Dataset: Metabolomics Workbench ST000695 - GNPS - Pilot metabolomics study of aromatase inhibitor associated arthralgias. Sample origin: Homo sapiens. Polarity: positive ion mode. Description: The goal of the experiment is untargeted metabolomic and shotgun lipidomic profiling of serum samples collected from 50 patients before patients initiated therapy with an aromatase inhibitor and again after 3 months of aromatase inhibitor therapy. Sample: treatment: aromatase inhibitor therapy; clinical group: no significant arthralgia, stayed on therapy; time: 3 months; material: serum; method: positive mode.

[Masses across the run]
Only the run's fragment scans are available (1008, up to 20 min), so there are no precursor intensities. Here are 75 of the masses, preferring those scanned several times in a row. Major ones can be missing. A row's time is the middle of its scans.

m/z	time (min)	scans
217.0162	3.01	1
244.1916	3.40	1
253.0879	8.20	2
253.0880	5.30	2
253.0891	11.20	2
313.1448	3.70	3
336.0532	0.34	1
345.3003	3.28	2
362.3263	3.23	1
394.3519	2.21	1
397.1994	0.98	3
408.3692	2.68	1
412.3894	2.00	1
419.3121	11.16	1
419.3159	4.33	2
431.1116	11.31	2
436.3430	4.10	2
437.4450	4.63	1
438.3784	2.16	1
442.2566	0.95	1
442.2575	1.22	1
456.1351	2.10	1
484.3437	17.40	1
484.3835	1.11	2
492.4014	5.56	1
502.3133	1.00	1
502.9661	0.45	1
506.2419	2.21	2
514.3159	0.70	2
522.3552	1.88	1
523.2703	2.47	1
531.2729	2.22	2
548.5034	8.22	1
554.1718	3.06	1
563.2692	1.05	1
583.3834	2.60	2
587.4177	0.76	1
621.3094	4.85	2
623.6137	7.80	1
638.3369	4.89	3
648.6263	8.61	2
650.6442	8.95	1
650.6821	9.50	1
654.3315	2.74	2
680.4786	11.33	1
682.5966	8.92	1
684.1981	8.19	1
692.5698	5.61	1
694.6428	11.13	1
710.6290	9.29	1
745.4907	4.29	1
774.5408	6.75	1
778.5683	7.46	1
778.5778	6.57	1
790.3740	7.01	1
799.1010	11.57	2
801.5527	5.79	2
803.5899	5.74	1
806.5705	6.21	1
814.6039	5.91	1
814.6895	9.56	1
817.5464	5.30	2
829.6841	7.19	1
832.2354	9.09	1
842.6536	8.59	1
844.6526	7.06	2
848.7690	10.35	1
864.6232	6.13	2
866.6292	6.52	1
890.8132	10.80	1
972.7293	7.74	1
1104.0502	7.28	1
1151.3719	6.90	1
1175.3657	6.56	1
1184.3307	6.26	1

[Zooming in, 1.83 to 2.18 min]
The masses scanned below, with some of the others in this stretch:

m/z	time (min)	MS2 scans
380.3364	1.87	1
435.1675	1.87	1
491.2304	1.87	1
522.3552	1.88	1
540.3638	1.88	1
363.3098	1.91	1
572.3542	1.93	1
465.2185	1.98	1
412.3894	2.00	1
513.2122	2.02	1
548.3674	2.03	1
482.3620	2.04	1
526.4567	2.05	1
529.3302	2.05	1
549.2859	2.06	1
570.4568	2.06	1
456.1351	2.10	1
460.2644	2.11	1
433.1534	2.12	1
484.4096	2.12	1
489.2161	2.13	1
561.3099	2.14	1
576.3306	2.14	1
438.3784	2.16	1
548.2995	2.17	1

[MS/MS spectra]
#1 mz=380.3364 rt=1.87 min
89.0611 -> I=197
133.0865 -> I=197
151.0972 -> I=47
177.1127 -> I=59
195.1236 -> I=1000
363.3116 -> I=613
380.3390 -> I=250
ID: [M+NH4]+ of C20H42O5; probably 3,6,9,12-Tetraoxatetracosan-1-ol, CCCCCCCCCCCCOCCOCCOCCOCCO or a near isomer.
Fragment ions: 380.3390 C20H46NO5+ (precursor); 363.3116 C20H43O5+ loss of NH3; 195.1236 C8H19O5+; 151.0972 C6H15O4+

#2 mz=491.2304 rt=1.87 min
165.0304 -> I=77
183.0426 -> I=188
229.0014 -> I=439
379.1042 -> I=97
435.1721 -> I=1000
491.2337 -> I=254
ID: Ion formula probably C23H41O7P2+. Class: Benzene and substituted derivatives.
Fragment ions: 491.2337 C23H41O7P2+ (precursor); 435.1721 C19H33O7P2+ loss of C4H8; 229.0014 C5H11O6P2+; 165.0304 C5H10O4P+

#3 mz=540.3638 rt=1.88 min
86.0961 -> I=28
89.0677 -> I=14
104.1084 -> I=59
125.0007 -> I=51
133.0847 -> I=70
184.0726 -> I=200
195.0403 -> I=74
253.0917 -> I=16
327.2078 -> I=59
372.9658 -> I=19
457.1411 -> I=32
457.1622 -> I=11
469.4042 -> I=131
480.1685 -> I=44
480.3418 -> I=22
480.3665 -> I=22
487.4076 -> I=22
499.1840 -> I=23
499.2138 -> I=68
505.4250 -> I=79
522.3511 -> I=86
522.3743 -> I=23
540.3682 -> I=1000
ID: Ion formula probably C26H55NO8P+.

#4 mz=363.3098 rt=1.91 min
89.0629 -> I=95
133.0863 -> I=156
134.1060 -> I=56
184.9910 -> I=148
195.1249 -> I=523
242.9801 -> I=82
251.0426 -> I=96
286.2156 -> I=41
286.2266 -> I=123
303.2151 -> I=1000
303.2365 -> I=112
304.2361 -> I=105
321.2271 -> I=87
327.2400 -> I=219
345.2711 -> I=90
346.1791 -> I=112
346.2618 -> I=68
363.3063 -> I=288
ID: Comes out with scan 1, and the two masses fit one molecule, C20H42O5, as [M+NH4]+ there and [M+H]+ here. So this ion is probably C20H43O5+.

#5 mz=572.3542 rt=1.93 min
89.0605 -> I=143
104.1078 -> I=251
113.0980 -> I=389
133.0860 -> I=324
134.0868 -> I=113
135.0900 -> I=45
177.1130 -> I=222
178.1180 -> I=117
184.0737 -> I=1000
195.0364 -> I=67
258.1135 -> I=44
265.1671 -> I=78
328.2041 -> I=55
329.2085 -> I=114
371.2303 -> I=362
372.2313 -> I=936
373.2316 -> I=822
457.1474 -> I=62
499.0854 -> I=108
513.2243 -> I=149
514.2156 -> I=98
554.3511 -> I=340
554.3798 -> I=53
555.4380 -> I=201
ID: Small ions: 104.1078 C5H14NO+, 89.0605 C4H9O2+. Possible markers: 104.1078 (choline).

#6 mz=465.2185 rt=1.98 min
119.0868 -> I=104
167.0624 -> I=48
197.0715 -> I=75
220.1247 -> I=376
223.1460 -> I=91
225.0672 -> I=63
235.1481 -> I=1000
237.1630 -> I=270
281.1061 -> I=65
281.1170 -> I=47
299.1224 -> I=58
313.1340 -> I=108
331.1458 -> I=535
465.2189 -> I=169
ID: Small ions: 119.0868 C9H11+. Tentative formulas, best first: C27H33N2O3S+ 0.12.

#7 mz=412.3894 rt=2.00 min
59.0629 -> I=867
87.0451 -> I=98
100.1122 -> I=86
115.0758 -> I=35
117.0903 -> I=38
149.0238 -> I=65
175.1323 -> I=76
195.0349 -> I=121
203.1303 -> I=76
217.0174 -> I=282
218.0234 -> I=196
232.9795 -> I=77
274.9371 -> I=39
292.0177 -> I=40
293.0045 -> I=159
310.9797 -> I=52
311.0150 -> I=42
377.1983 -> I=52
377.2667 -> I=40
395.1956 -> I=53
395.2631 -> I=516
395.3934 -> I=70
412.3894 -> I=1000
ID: Small ions: 100.1122 C6H14N+, 87.0451 C4H7O2+.

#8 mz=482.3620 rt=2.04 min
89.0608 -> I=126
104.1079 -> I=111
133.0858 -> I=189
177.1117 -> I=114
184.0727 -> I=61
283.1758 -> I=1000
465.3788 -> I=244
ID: Ion formula probably C24H53NO6P+.

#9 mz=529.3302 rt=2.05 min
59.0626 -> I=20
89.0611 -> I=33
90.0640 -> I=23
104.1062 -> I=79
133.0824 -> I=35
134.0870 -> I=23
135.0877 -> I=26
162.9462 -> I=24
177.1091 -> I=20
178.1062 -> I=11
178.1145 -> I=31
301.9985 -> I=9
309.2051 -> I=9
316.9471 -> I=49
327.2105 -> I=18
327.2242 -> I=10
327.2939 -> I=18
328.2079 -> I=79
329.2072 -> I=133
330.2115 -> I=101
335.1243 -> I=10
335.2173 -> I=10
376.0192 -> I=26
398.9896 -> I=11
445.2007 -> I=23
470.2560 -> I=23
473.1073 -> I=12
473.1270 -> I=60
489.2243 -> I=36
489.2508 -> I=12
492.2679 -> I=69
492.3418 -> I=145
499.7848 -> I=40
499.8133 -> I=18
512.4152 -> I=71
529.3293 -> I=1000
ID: Precursor loses C3H9N to 470.2560. Small ions: 104.1062 C5H14NO+. Possible markers: 104.1062 (choline).

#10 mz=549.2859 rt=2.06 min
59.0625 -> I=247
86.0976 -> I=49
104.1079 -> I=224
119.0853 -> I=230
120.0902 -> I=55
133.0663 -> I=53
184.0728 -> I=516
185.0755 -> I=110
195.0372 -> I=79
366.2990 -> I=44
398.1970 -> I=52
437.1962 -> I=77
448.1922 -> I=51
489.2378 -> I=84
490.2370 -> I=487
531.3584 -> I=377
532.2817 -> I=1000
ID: Small ions: 119.0853 C9H11+, 104.1079 C5H14NO+. Possible markers: 104.1079 (choline).

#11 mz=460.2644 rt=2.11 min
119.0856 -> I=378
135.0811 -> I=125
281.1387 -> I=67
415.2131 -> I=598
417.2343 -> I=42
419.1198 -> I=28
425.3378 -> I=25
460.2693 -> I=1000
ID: Ion formula probably C26H38NO6+.
Fragment ions: 460.2693 C26H38NO6+ (precursor); 415.2131 C24H31O6+ loss of C2H7N; 281.1387 C15H21O5+; 135.0811 C9H11O+; 119.0856 C9H11+

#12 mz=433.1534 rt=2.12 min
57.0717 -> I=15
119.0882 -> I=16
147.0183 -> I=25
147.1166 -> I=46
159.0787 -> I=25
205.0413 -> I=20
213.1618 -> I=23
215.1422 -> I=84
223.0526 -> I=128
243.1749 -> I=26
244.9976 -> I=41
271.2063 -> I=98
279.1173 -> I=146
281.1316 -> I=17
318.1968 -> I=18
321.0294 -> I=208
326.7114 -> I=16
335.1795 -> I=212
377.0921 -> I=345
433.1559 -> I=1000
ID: Precursor loses C4H8 to 377.0921, H3PO4 to 335.1795. Small ions: 147.1166 C11H15+. Tentative formulas, best first: C24H27NaO4P+ 0.10.

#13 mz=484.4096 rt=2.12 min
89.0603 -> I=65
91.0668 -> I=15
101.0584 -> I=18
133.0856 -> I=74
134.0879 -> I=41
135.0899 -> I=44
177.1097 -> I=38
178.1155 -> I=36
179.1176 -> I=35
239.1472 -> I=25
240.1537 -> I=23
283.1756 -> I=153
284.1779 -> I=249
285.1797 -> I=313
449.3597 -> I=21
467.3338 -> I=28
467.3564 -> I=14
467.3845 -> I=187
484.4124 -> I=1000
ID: Ion formula probably C25H56NO7+. What was isolated is the M+2 isotope of that ion.

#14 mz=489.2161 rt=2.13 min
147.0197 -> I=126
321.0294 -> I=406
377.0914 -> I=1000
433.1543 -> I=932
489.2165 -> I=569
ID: Ion formula probably C23H39O7P2+. Another ion of the same compound would help confirm this.
Fragment ions: 489.2165 C23H39O7P2+ (precursor); 433.1543 C19H31O7P2+ loss of C4H8; 377.0914 C15H23O7P2+; 321.0294 C11H15O7P2+; 147.0197 C5H8O3P+

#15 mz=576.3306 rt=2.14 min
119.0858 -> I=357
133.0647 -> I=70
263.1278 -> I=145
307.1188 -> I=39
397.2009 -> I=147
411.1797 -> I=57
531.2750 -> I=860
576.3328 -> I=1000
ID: Precursor loses C2H7N to 531.2750. Small ions: 119.0858 C9H11+. Tentative formulas, best first: C35H46NO6+ 0.20; C28H51NO9P+ 0.09.

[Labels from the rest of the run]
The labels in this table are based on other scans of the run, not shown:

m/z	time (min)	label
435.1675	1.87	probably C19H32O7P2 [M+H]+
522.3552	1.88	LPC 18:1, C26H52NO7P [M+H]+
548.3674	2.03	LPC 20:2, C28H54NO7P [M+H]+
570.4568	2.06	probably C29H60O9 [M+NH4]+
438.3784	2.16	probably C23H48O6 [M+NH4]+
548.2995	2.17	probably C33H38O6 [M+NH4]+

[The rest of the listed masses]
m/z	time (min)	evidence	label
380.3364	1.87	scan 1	likely 3,6,9,12-Tetraoxatetracosan-1-ol or an isomer, C20H42O5 [M+NH4]+, usually a lab contaminant
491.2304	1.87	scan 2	tentatively C23H41O7P2+
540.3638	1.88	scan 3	tentatively C26H55NO8P+
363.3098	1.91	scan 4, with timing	probably [M+H]+ of the molecule that gives 380.3364 (likely 3,6,9,12-Tetraoxatetracosan-1-ol or an isomer), usually a lab contaminant
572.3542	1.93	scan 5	unknown
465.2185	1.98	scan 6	unknown
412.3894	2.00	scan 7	unknown
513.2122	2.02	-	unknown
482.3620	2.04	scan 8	tentatively C24H53NO6P+
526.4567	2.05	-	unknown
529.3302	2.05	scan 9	unknown
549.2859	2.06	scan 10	unknown
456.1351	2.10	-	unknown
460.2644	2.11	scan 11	tentatively C26H38NO6+
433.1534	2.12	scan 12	unknown
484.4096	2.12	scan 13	perhaps an isotope peak of C25H56NO7+
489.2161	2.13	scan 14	tentatively C23H39O7P2+
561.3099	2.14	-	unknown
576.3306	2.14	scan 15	unknown

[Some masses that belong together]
- At 1.87 min, 2 masses probably come from one molecule, likely 3,6,9,12-Tetraoxatetracosan-1-ol or an isomer (C20H42O5), usually a lab contaminant: 380.3364 [M+NH4]+ and 363.3098 [M+H]+.